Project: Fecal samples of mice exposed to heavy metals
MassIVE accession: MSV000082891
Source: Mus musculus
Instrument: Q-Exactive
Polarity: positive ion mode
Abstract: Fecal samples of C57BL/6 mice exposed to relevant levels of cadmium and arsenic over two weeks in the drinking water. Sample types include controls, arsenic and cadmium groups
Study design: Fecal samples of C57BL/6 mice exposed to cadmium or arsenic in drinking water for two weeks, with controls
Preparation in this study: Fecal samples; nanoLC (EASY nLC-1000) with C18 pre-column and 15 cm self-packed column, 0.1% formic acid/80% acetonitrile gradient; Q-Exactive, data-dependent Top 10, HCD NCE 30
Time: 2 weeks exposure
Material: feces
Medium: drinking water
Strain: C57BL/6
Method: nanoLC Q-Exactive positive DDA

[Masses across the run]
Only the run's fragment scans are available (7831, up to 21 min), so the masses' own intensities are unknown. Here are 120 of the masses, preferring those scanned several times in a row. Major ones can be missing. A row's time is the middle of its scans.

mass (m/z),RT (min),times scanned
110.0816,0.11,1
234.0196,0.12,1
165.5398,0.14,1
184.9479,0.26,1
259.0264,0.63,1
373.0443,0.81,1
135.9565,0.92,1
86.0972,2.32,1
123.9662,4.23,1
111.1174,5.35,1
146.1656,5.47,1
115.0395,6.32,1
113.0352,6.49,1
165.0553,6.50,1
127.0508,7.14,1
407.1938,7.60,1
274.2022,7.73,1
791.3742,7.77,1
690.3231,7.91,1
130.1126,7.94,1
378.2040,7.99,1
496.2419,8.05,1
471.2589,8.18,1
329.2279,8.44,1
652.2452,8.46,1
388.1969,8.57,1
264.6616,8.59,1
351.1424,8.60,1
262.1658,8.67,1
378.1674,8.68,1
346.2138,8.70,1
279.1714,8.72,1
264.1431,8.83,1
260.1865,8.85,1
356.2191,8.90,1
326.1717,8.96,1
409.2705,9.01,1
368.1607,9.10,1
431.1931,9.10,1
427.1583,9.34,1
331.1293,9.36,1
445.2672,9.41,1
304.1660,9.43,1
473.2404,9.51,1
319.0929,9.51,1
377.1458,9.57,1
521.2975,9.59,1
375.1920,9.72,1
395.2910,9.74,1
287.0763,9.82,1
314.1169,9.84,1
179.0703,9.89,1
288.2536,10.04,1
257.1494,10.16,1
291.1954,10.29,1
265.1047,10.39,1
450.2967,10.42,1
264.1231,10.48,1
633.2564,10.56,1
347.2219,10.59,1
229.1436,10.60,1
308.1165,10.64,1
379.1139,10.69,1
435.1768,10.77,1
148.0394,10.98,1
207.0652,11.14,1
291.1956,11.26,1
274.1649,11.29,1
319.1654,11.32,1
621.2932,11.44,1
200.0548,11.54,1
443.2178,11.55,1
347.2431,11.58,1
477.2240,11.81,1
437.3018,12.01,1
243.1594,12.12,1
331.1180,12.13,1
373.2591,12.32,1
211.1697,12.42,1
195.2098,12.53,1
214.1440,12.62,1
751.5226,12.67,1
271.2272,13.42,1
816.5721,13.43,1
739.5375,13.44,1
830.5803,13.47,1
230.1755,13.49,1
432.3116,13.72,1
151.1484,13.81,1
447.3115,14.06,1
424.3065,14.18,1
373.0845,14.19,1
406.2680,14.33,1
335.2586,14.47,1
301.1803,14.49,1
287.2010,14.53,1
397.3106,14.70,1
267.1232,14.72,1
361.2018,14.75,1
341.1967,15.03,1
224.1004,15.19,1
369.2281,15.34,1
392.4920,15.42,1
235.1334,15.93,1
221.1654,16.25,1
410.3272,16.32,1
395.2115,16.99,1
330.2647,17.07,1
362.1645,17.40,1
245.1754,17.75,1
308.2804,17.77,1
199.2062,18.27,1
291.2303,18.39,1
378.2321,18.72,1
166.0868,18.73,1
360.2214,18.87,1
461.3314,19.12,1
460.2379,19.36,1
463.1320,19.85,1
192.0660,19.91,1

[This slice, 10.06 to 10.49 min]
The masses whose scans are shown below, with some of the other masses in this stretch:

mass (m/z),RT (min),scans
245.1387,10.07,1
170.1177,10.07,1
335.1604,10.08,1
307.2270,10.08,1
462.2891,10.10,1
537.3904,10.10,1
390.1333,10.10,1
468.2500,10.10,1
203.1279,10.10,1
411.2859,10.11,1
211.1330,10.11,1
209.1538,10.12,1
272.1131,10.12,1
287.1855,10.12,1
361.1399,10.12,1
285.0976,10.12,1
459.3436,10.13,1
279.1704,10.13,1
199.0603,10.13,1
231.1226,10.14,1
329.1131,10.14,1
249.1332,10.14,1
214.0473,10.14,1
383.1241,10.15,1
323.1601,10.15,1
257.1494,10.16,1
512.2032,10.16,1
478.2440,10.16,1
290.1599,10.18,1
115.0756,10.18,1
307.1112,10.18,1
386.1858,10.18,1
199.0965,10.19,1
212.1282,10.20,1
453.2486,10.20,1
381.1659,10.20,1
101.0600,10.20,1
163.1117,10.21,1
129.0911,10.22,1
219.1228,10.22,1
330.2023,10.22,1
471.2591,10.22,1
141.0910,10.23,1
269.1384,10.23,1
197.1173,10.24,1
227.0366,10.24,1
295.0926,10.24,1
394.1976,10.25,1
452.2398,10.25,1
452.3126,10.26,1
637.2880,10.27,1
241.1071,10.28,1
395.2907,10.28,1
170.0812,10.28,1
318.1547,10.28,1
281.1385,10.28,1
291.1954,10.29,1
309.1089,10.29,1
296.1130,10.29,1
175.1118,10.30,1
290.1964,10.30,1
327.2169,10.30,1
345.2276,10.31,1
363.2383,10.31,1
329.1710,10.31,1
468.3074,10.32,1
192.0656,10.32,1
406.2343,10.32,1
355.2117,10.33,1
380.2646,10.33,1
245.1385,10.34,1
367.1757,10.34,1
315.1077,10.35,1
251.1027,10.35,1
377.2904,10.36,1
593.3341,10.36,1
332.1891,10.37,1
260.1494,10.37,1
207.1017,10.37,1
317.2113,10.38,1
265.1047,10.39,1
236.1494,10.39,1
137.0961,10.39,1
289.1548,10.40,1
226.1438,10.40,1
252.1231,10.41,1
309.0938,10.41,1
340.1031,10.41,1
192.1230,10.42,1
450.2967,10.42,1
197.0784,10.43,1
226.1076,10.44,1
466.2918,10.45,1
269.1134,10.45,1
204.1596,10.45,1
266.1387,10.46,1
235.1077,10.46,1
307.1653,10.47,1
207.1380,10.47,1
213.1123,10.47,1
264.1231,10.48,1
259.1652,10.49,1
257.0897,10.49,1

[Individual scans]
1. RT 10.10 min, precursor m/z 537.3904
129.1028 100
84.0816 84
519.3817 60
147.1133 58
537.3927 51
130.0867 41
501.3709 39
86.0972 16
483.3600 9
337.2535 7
C30H53N2O6+; most likely C30H52N2O6 as [M+H]+. No structure assigned. Estimated probability 0.96. Likely class: Steroids and steroid derivatives.
Structure candidates for C30H52N2O6 [M+H]+, most likely first:
Lys-bMCA, CC(CCC(=O)NC(CCCCN)C(=O)O)C1CCC2C3C(O)C(O)C4CC(O)CCC4(C)C3CCC12C (in silico) 7%
Lys-CA, CC(CCC(=O)NC(CCCCN)C(=O)O)C1CCC2C3C(O)CC4CC(O)CCC4(C)C3CC(O)C12C 5%
none of these 88%
Annotated peaks:
84.0816: C5H10N+
86.0972: C5H12N+
129.1028: C6H13N2O+
130.0867: C6H12NO2+
147.1133: C6H15N2O2+
483.3600: C30H47N2O3+ (3 H2O lost)
501.3709: C30H49N2O4+ (2 H2O lost)
519.3817: C30H51N2O5+ (H2O lost)
537.3927: C30H53N2O6+ precursor

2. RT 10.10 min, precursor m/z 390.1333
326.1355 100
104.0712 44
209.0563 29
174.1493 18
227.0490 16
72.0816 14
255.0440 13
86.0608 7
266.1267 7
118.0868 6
Tentative formulas, best first: C15H24N3O7S+ 0.43. Low-mass fragments fit 118.0868 C5H12NO2+, 104.0712 C4H10NO2+, 86.0608 C4H8NO+, 72.0816 C4H10N+.

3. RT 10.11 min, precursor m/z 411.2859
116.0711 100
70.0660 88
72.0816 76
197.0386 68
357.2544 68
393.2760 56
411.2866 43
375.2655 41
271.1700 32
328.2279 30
Ion formula probably C22H39N2O5+. Estimated probability 0.63.
Annotated peaks:
70.0660: C4H8N+
72.0816: C4H10N+
116.0711: C5H10NO2+
328.2279: C21H30NO2+
357.2544: C22H33N2O2+ (3 H2O lost)
375.2655: C22H35N2O3+ (2 H2O lost)
393.2760: C22H37N2O4+ (H2O lost)
411.2866: C22H39N2O5+ precursor

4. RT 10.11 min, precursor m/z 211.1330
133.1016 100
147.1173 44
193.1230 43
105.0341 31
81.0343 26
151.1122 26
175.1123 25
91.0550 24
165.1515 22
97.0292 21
[M+H]+ of C12H18O3. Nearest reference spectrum Jasmonic acid, CCC=CCC1C(=O)CCC1CC(=O)O; the fit is partial, so an isomer is as likely. (Lipids and lipid-like molecules > Fatty Acyls).
Annotated peaks:
91.0550: C7H7+
133.1016: C10H13+ (C2H6O3 lost)
147.1173: C11H15+ (CH2O2 + H2O lost)
151.1122: C10H15O+ (C2H4O2 lost)
175.1123: C12H15O+ (2 H2O lost)
193.1230: C12H17O2+ (H2O lost)

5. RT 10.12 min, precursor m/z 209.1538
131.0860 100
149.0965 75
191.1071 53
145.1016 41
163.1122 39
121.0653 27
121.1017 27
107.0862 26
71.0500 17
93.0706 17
The ion is C13H21O2+. Estimated probability 1.00.
Annotated peaks:
71.0500: C4H7O+
93.0706: C7H9+
107.0862: C8H11+
121.0653: C8H9O+ (C5H12O lost)
121.1017: C9H13+ (C4H8O2 lost)
131.0860: C10H11+
145.1016: C11H13+
149.0965: C10H13O+ (C3H8O lost)
163.1122: C11H15O+ (C2H6O lost)

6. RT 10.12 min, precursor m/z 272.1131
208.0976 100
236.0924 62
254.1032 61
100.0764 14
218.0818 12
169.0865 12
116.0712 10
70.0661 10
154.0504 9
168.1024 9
C12H18NO6+; most likely C12H17NO6 as [M+H]+. No structure assigned. Estimated probability 0.95.
Annotated peaks:
70.0661: C4H8N+
100.0764: C5H10NO+
116.0712: C5H10NO2+
154.0504: C7H8NO3+
168.1024: C9H14NO2+
169.0865: C9H13O3+
208.0976: C11H14NO3+ (CH2O2 + H2O lost)
218.0818: C12H12NO3+ (3 H2O lost)
236.0924: C12H14NO4+ (2 H2O lost)
254.1032: C12H16NO5+ (H2O lost)

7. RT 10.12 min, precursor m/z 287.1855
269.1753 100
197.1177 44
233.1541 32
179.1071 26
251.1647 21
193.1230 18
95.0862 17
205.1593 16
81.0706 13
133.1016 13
C15H27O5+; most likely C15H26O5 as [M+H]+. No structure assigned. Estimated probability 0.93.
Annotated peaks:
81.0706: C6H9+
95.0862: C7H11+
133.1016: C10H13+
193.1230: C12H17O2+
197.1177: C11H17O3+ (C4H10O2 lost)
205.1593: C14H21O+
233.1541: C15H21O2+ (3 H2O lost)
251.1647: C15H23O3+ (2 H2O lost)
269.1753: C15H25O4+ (H2O lost)

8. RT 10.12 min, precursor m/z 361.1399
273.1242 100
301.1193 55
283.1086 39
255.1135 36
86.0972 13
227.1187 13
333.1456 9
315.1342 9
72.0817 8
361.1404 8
C18H21N2O6+; most likely C18H20N2O6 as [M+H]+. No structure assigned. Estimated probability 0.94.
Structure candidates for C18H20N2O6 [M+H]+, most likely first:
CC1=C(CCC(=O)O)C(=Cc2[nH]c(C=O)c(C)c2CCC(=O)O)NC1=O (in silico) 9%
Cc1c(-c2[nH]c(C=O)c(CCC(=O)O)c2C)[nH]c(C=O)c1CCC(=O)O (in silico) 3%
Cc1c(C=O)[nH]c(-c2[nH]c(C=O)c(C)c2CCC(=O)O)c1CCC(=O)O (in silico) 3%
none of these 85%
Annotated peaks:
72.0817: C4H10N+
86.0972: C5H12N+
227.1187: C14H15N2O+
255.1135: C15H15N2O2+
273.1242: C15H17N2O3+ (C3H4O3 lost)
283.1086: C16H15N2O3+ (C2H6O3 lost)
301.1193: C16H17N2O4+ (C2H4O2 lost)
315.1342: C17H19N2O4+ (CH2O2 lost)
333.1456: C17H21N2O5+ (CO lost)
361.1404: C18H21N2O6+ precursor

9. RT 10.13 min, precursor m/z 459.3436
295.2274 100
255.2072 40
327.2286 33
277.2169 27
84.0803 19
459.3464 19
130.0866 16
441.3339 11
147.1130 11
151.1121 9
C24H47N2O6+; most likely C24H46N2O6 as [M+H]+. No structure assigned. Estimated probability 0.75.
Annotated peaks:
84.0803: C5H10N+
130.0866: C6H12NO2+
147.1130: C6H15N2O2+
151.1121: C10H15O+
255.2072: C14H27N2O2+
295.2274: C18H31O3+
327.2286: C17H31N2O4+
441.3339: C24H45N2O5+ (H2O lost)
459.3464: C24H47N2O6+ precursor

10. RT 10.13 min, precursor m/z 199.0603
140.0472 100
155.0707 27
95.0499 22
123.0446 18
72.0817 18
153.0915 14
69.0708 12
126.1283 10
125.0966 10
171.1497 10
C9H11O5+; most likely C9H10O5 as [M+H]+. No structure assigned. Estimated probability 0.97. Likely class: Benzene and substituted derivatives.
Annotated peaks:
69.0708: C5H9+
95.0499: C6H7O+
123.0446: C7H7O2+ (C2H4O3 lost)
140.0472: C7H8O3+•
155.0707: C8H11O3+ (CO2 lost)

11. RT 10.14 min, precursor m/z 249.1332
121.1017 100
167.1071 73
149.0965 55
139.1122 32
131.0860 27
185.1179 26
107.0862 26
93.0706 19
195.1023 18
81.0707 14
C11H21O6+; most likely C11H20O6 as [M+H]+. No structure assigned. Estimated probability 0.81.
Structure candidates for C11H20O6 [M+H]+, most likely first:
2,3-dihydroxyundecanedioic acid, O=C(O)CCCCCCCC(O)C(O)C(=O)O 42%
none of these 58%
Annotated peaks:
81.0707: C6H9+
93.0706: C7H9+
107.0862: C8H11+
121.1017: C9H13+
131.0860: C10H11+
139.1122: C9H15O+
149.0965: C10H13O+
167.1071: C10H15O2+
185.1179: C10H17O3+ (CH2O2 + H2O lost)
195.1023: C11H15O3+ (3 H2O lost)

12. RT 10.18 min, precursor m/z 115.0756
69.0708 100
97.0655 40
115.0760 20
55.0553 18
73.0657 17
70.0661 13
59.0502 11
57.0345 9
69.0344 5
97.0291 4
Ion C6H11O2+; neutral C6H10O2, RDBE 2; structure open.
Annotated peaks:
55.0553: C4H7+ (C2H4O2 lost)
57.0345: C3H5O+ (C3H6O lost)
59.0502: C3H7O+ (C3H4O lost)
69.0344: C4H5O+ (C2H6O lost)
69.0708: C5H9+ (CH2O2 lost)
73.0657: C4H9O+ (C2H2O lost)
97.0655: C6H9O+ (H2O lost)
115.0760: C6H11O2+ precursor

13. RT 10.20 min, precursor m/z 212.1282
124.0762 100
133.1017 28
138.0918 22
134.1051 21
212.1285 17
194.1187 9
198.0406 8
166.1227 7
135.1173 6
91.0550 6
Ion formula probably C11H18NO3+. Estimated probability 0.80.
Annotated peaks:
91.0550: C7H7+
124.0762: C7H10NO+ (C4H8O2 lost)
133.1017: C10H13+ (CH5NO3 lost)
135.1173: C10H15+ (CH3NO3 lost)
138.0918: C8H12NO+ (C3H6O2 lost)
166.1227: C10H16NO+ (CH2O2 lost)
194.1187: C11H16NO2+ (H2O lost)
212.1285: C11H18NO3+ precursor

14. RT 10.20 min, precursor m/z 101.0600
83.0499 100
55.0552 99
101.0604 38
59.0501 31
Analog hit: a known compound | Cc1cc(O)c(C)o1 | [M+H]+ | delta -12.0000 | -C. Ion C5H9O2+, neutral C5H8O2. The formula is firmer than the structure.
Annotated peaks:
55.0552: C4H7+ (CH2O2 lost)
59.0501: C3H7O+ (C2H2O lost)
83.0499: C5H7O+ (H2O lost)
101.0604: C5H9O2+ precursor

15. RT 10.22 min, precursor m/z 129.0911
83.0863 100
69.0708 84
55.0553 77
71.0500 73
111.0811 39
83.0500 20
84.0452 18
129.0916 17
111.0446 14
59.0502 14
C7H13O2+; most likely C7H12O2 as [M+H]+. No structure assigned. Estimated probability 0.91.
Annotated peaks:
55.0553: C4H7+ (C3H6O2 lost)
59.0502: C3H7O+ (C4H6O lost)
69.0708: C5H9+ (C2H4O2 lost)
71.0500: C4H7O+ (C3H6O lost)
83.0500: C5H7O+ (C2H6O lost)
83.0863: C6H11+ (CH2O2 lost)
111.0811: C7H11O+ (H2O lost)
129.0916: C7H13O2+ precursor

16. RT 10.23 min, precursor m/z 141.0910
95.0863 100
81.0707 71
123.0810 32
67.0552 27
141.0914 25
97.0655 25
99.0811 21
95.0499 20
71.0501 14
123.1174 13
C8H13O2+; most likely C8H12O2 as [M+H]+. No structure assigned. Estimated probability 0.82.
Annotated peaks:
67.0552: C5H7+ (C3H6O2 lost)
71.0501: C4H7O+ (C4H6O lost)
81.0707: C6H9+ (C2H4O2 lost)
95.0499: C6H7O+ (C2H6O lost)
95.0863: C7H11+ (CH2O2 lost)
97.0655: C6H9O+ (C2H4O lost)
99.0811: C6H11O+ (C2H2O lost)
123.0810: C8H11O+ (H2O lost)
141.0914: C8H13O2+ precursor

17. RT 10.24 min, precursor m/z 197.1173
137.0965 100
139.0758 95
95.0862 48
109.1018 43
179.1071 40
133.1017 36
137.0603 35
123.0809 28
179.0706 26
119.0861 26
The ion is C11H17O3+. Estimated probability 0.99.
Annotated peaks:
95.0862: C7H11+
109.1018: C8H13+ (C3H4O3 lost)
119.0861: C9H11+ (C2H6O3 lost)
123.0809: C8H11O+ (C3H6O2 lost)
133.1017: C10H13+ (CH2O2 + H2O lost)
137.0603: C8H9O2+ (C3H8O lost)
137.0965: C9H13O+ (C2H4O2 lost)
139.0758: C8H11O2+ (C3H6O lost)
179.1071: C11H15O2+ (H2O lost)

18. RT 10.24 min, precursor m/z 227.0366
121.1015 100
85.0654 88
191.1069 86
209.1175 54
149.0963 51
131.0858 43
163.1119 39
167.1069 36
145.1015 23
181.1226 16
Low-mass fragments fit 131.0858 C10H11+, 85.0654 C5H9O+.

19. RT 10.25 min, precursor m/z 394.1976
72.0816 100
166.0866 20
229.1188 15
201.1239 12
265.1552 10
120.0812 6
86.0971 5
C19H28N3O6+; most likely C19H27N3O6 as [M+H]+. No structure assigned. Estimated probability 0.98.
Structure candidates for C19H27N3O6 [M+H]+, most likely first:
Glu-Val-Phe, CC(C)C(NC(=O)C(N)CCC(=O)O)C(=O)NC(Cc1ccccc1)C(=O)O 15%
Val-Glu-Phe, CC(C)C(N)C(=O)NC(CCC(=O)O)C(=O)NC(Cc1ccccc1)C(=O)O 7%
CC(C)C(NC(=O)CCC(N)C(=O)O)C(=O)NC(Cc1ccccc1)C(=O)O (in silico) 7%
none of these 71%
Annotated peaks:
72.0816: C4H10N+
86.0971: C5H12N+
120.0812: C8H10N+
166.0866: C9H12NO2+
201.1239: C9H17N2O3+
229.1188: C10H17N2O4+
265.1552: C14H21N2O3+

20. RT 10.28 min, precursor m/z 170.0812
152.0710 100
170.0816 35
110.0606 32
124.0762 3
The ion is C8H12NO3+. Estimated probability 1.00.
Annotated peaks:
110.0606: C6H8NO+ (C2H4O2 lost)
152.0710: C8H10NO2+ (H2O lost)
170.0816: C8H12NO3+ precursor

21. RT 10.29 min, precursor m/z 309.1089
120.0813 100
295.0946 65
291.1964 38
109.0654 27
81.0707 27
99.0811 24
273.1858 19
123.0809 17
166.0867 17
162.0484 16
Low-mass fragments fit 120.0813 C8H10N+, 109.0654 C7H9O+, 99.0811 C6H11O+, 81.0707 C6H9+. Possible markers: 120.0813 (phenylalanine immonium).

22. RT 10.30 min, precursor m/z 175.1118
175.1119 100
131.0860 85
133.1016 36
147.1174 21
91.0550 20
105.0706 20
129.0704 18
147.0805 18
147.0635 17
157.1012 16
The ion is C12H15O+. Estimated probability 1.00.
Annotated peaks:
91.0550: C7H7+ (C5H8O lost)
105.0706: C8H9+ (C4H6O lost)
129.0704: C10H9+ (C2H6O lost)
131.0860: C10H11+ (C2H4O lost)
133.1016: C10H13+ (C2H2O lost)
147.0805: C10H11O+ (C2H4 lost)
147.1174: C11H15+ (CO lost)
157.1012: C12H13+ (H2O lost)
175.1119: C12H15O+ precursor

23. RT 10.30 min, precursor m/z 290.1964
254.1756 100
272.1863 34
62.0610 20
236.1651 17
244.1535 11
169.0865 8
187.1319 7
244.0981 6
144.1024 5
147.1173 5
Ion formula probably C14H28NO5+. The call may need more than this one scan. Estimated probability 0.54.
Annotated peaks:
147.1173: C11H15+
236.1651: C14H22NO2+ (3 H2O lost)
254.1756: C14H24NO3+ (2 H2O lost)
272.1863: C14H26NO4+ (H2O lost)

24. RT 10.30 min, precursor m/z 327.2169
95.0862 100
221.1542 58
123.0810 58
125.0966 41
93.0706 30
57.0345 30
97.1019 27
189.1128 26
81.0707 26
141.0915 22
Low-mass fragments fit 97.1019 C7H13+, 95.0862 C7H11+, 93.0706 C7H9+, 81.0707 C6H9+, 57.0345 C3H5O+.

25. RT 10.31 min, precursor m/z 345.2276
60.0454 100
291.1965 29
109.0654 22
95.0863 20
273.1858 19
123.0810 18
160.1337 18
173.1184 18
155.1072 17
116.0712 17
Ion formula probably C18H33O6+. Estimated probability 0.59.
Annotated peaks:
95.0863: C7H11+
109.0654: C7H9O+
123.0810: C8H11O+
155.1072: C9H15O2+
173.1184: C9H17O3+
273.1858: C18H25O2+
291.1965: C18H27O3+ (3 H2O lost)

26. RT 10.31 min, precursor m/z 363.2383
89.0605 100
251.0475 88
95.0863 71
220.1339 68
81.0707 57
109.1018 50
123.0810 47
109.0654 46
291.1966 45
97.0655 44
Low-mass fragments fit 109.1018 C8H13+, 109.0654 C7H9O+, 97.0655 C6H9O+, 95.0863 C7H11+, 89.0605 C4H9O2+, 81.0707 C6H9+. Possible markers: 89.0605 (polyethylene glycol unit).

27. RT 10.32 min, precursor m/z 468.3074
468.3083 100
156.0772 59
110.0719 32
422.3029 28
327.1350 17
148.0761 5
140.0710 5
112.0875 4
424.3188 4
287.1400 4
C24H42N3O6+; most likely C24H41N3O6 as [M+H]+. No structure assigned. Estimated probability 0.82.
Annotated peaks:
110.0719: C5H8N3+
112.0875: C5H10N3+
140.0710: C7H10NO2+
148.0761: C9H10NO+
156.0772: C6H10N3O2+
422.3029: C23H40N3O4+ (CH2O2 lost)
424.3188: C23H42N3O4+ (CO2 lost)
468.3083: C24H42N3O6+ precursor

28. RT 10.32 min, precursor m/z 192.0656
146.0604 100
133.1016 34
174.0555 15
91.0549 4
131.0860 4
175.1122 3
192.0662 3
C10H10NO3+; most likely C10H9NO3 as [M+H]+. No structure assigned. Estimated probability 0.99.
Structure candidates for C10H9NO3 [M+H]+, most likely first:
5-hydroxyindole-3-acetic acid, O=C(O)Cc1c[nH]c2ccc(O)cc12 43%
(2-oxo-2,3-dihydro-1H-indol-3-yl)acetic acid, O=C(O)CC1C(O)=Nc2ccccc21 12%
none of these 45%
Annotated peaks:
91.0549: C7H7+
146.0604: C9H8NO+ (CH2O2 lost)
174.0555: C10H8NO2+ (H2O lost)
192.0662: C10H10NO3+ precursor

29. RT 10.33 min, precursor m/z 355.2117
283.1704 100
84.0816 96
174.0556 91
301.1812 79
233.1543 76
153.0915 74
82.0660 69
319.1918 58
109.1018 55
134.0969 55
Losses from the precursor: 2 H2O to 319.1918, 3 H2O to 301.1812. Low-mass fragments fit 134.0969 C9H12N+, 109.1018 C8H13+, 84.0816 C5H10N+, 82.0660 C5H8N+. Possible markers: 84.0816 (lysine or pipecolate immonium).

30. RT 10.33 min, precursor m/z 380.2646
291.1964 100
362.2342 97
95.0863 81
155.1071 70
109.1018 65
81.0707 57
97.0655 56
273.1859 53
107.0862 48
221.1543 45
Ion formula probably C18H38NO7+. Estimated probability 0.78.
Annotated peaks:
81.0707: C6H9+
95.0863: C7H11+
97.0655: C6H9O+
107.0862: C8H11+
109.1018: C8H13+
155.1071: C9H15O2+
291.1964: C18H27O3+

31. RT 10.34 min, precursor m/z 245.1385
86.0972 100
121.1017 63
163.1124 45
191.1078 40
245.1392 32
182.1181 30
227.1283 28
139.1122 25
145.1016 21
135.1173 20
Losses from the precursor: H2O to 227.1283, 3 H2O to 191.1078. Low-mass fragments fit 135.1173 C10H15+, 121.1017 C9H13+, 86.0972 C5H12N+. Possible markers: 86.0972 (leucine or isoleucine immonium).

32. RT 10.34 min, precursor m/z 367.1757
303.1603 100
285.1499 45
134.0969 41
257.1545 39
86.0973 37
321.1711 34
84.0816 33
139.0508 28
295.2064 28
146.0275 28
Losses from the precursor: CH2O2 to 321.1711, CH2O2 + H2O to 303.1603. Low-mass fragments fit 139.0508 C6H7N2O2+, 134.0969 C9H12N+, 86.0973 C5H12N+, 84.0816 C5H10N+. Possible markers: 86.0973 (leucine or isoleucine immonium), 84.0816 (lysine or pipecolate immonium).

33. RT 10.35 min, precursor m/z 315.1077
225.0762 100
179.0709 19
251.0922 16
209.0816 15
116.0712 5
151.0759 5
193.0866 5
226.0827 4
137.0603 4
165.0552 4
Ion formula probably C14H19O8+. Estimated probability 0.62.
Annotated peaks:
151.0759: C9H11O2+
179.0709: C10H11O3+
193.0866: C11H13O3+
209.0816: C11H13O4+
225.0762: C11H13O5+ (C3H6O3 lost)
251.0922: C13H15O5+ (CH2O2 + H2O lost)

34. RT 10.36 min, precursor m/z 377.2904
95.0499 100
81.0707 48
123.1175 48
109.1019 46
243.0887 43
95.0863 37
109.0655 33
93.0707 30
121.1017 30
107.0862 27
Low-mass fragments fit 123.1175 C9H15+, 121.1017 C9H13+, 109.1019 C8H13+, 109.0655 C7H9O+, 107.0862 C8H11+, 95.0863 C7H11+, 95.0499 C6H7O+, 93.0707 C7H9+, 81.0707 C6H9+.

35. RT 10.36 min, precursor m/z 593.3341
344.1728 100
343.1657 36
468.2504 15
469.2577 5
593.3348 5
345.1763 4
C33H45N4O6+; most likely C33H44N4O6 as [M+H]+. No structure assigned.

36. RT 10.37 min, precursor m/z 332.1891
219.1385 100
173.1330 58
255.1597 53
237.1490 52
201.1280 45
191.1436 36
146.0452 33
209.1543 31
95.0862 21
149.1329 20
The ion is C16H30NO4S+. Estimated probability 0.90.
Annotated peaks:
95.0862: C7H11+
149.1329: C11H17+
173.1330: C13H17+
191.1436: C13H19O+
201.1280: C14H17O+
209.1543: C13H21O2+
219.1385: C14H19O2+
237.1490: C14H21O3+
255.1597: C14H23O4+ (C2H7NS lost)

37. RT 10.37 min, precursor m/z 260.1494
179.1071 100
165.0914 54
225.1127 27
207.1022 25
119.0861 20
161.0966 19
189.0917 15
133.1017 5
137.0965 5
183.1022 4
The ion is C12H22NO5+. Estimated probability 1.00.
Annotated peaks:
119.0861: C9H11+
133.1017: C10H13+
137.0965: C9H13O+
161.0966: C11H13O+
165.0914: C10H13O2+
179.1071: C11H15O2+
183.1022: C10H15O3+ (C2H7NO2 lost)
189.0917: C12H13O2+
207.1022: C12H15O3+ (2 H2O + NH3 lost)
225.1127: C12H17O4+ (H2O + NH3 lost)

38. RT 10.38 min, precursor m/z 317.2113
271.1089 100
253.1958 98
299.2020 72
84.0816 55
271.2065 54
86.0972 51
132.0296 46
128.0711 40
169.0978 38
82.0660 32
Losses from the precursor: H2O to 299.2020, CH2O2 to 271.2065, CH2O2 + H2O to 253.1958. Low-mass fragments fit 86.0972 C5H12N+, 84.0816 C5H10N+, 82.0660 C5H8N+. Possible markers: 86.0972 (leucine or isoleucine immonium), 84.0816 (lysine or pipecolate immonium).

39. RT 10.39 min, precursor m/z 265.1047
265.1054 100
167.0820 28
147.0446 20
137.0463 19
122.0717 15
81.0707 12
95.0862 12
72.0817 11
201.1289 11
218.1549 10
C12H18NaO5+; most likely C12H18O5 as [M+Na]+. No structure assigned. This ion alone may not settle the call. Estimated probability 0.81.
Annotated peaks:
81.0707: C6H9+
95.0862: C7H11+
147.0446: C9H7O2+
265.1054: C12H18NaO5+ precursor

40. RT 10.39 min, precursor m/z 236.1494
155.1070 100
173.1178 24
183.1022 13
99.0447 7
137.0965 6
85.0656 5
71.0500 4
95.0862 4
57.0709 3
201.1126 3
Ion formula probably C10H22NO5+. Estimated probability 0.69.
Annotated peaks:
71.0500: C4H7O+
85.0656: C5H9O+
99.0447: C5H7O2+
137.0965: C9H13O+
155.1070: C9H15O2+
173.1178: C9H17O3+ (CH5NO2 lost)
183.1022: C10H15O3+ (2 H2O + NH3 lost)

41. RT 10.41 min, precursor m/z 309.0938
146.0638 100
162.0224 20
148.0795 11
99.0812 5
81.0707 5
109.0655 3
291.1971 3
Tentative formulas, best first: C11H21N2O4S2+ 0.57. Top candidate: [M+H]+ of C11H20N2O4S2. Under C11H21N2O4S2+: fragment formulas: 162.0224 C5H8NO3S+, 148.0795 C6H14NOS+, 146.0638 C6H12NOS+, 99.0812 C6H11O+, 81.0707 C6H9+.

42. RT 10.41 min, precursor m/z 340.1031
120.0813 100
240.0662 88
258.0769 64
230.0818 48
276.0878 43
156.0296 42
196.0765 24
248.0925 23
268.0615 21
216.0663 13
The ion is C15H18NO8+. Estimated probability 1.00. Likely class: Carboxylic acids and derivatives.
Annotated peaks:
120.0813: C8H10N+
156.0296: C6H6NO4+
196.0765: C13H10NO+
216.0663: C12H10NO3+
230.0818: C13H12NO3+
240.0662: C14H10NO3+
248.0925: C13H14NO4+ (C2H4O4 lost)
258.0769: C14H12NO4+
268.0615: C15H10NO4+
276.0878: C14H14NO5+ (CH2O2 + H2O lost)

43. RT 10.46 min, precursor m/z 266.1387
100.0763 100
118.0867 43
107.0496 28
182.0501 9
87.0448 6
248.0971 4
The ion is C14H20NO4+. Estimated probability 1.00.
Annotated peaks:
87.0448: C4H7O2+
100.0763: C5H10NO+
107.0496: C7H7O+
118.0867: C5H12NO2+

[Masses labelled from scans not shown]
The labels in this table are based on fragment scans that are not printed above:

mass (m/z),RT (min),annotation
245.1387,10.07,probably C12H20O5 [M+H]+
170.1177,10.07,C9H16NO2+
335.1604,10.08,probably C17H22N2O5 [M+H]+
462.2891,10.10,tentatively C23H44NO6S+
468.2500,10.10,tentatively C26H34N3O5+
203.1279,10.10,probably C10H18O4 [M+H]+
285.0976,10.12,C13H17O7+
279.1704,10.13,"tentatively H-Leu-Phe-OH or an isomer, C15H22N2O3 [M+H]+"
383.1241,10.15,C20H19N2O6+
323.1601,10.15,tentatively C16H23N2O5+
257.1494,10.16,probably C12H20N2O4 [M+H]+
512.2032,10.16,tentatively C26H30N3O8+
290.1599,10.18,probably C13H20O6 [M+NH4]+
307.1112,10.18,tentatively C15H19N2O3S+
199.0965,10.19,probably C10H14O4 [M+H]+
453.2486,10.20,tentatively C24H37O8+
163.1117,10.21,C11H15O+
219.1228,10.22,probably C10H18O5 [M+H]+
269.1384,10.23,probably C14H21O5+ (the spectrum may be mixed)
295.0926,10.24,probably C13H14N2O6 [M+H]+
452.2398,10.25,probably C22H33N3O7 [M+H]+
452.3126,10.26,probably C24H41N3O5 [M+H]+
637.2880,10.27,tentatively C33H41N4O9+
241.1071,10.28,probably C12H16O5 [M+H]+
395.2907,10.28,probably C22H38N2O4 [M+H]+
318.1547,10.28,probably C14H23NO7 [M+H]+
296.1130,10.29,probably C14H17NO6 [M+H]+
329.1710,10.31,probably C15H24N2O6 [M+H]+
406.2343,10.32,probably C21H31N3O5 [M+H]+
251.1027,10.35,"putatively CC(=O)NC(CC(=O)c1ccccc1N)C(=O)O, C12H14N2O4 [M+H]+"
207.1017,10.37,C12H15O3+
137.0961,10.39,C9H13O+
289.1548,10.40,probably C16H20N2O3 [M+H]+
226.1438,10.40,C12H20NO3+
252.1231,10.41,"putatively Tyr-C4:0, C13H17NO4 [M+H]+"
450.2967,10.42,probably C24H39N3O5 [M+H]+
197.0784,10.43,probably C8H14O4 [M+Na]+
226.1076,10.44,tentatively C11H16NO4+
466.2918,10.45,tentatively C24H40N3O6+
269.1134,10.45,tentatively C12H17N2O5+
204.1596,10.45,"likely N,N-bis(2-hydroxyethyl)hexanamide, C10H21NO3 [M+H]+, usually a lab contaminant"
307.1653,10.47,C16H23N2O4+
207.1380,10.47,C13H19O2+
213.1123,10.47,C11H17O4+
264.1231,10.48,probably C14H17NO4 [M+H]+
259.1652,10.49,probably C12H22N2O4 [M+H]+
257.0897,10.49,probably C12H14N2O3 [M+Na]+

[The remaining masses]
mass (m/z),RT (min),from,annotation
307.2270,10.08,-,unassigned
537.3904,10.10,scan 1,probably C30H52N2O6 [M+H]+
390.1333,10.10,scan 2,unassigned
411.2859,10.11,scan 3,tentatively C22H39N2O5+
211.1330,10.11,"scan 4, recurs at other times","tentatively Jasmonic acid or an isomer, C12H18O3 [M+H]+ (perhaps background, or a peak's tail)"
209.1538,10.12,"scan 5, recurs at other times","C13H21O2+ (perhaps background, or a peak's tail)"
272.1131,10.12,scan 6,probably C12H17NO6 [M+H]+
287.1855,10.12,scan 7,probably C15H26O5 [M+H]+
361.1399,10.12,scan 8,probably C18H20N2O6 [M+H]+
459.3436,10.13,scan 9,probably C24H46N2O6 [M+H]+
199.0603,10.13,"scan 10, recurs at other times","probably C9H10O5 [M+H]+ (perhaps background, or a peak's tail)"
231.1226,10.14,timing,probably [M+H-H2O]+ of the molecule that gives 249.1332 (C11H20O6)
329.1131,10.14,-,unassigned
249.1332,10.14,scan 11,probably C11H20O6 [M+H]+
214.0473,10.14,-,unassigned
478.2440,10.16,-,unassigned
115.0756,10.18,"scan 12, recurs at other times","C6H11O2+ (perhaps background, or a peak's tail)"
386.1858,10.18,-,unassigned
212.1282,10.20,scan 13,tentatively C11H18NO3+
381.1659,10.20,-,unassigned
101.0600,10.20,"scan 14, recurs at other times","probably C5H8O2 [M+H]+ (perhaps background, or a peak's tail)"
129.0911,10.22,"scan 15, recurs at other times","probably C7H12O2 [M+H]+ (perhaps background, or a peak's tail)"
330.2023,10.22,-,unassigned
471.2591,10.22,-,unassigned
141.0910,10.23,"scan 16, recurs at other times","probably C8H12O2 [M+H]+ (perhaps background, or a peak's tail)"
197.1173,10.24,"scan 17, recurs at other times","C11H17O3+ (perhaps background, or a peak's tail)"
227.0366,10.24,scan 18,unassigned
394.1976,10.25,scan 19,probably C19H27N3O6 [M+H]+
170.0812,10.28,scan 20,C8H12NO3+
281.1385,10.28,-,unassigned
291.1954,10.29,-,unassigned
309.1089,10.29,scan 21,unassigned
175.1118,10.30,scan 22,C12H15O+
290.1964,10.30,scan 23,tentatively C14H28NO5+
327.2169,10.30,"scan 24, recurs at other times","unassigned (perhaps background, or a peak's tail)"
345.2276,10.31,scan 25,tentatively C18H33O6+
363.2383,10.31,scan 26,unassigned
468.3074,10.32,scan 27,probably C24H41N3O6 [M+H]+
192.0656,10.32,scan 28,probably C10H9NO3 [M+H]+
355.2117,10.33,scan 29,unassigned
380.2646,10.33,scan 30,tentatively C18H38NO7+
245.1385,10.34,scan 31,unassigned
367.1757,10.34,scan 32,unassigned
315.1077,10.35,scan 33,tentatively C14H19O8+
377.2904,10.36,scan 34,unassigned
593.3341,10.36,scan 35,probably C33H44N4O6 [M+H]+
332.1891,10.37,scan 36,C16H30NO4S+
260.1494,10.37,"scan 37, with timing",probably [M+NH4]+ of the molecule that gives 265.1047 (C12H18O5)
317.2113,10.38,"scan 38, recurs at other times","unassigned (perhaps background, or a peak's tail)"
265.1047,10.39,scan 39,probably C12H18O5 [M+Na]+
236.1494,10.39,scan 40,tentatively C10H22NO5+
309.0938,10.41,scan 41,unassigned
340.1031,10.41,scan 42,C15H18NO8+
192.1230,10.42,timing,probably [M+NH4]+ of the molecule that gives 197.0784 (C8H14O4)
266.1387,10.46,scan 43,C14H20NO4+
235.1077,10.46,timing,probably [M+H]+ of the molecule that gives 257.0897 (C12H14N2O3)

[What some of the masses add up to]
- At 10.14 min, 2 masses probably come from one molecule, C11H20O6: 249.1332 [M+H]+ and 231.1226 [M+H-H2O]+.
- At 10.39 min, 2 masses probably come from one molecule, C12H18O5: 265.1047 [M+Na]+ and 260.1494 [M+NH4]+.
- At 10.43 min, 2 masses probably come from one molecule, C8H14O4: 197.0784 [M+Na]+ and 192.1230 [M+NH4]+.
- At 10.49 min, 2 masses probably come from one molecule, C12H14N2O3: 257.0897 [M+Na]+ and 235.1077 [M+H]+.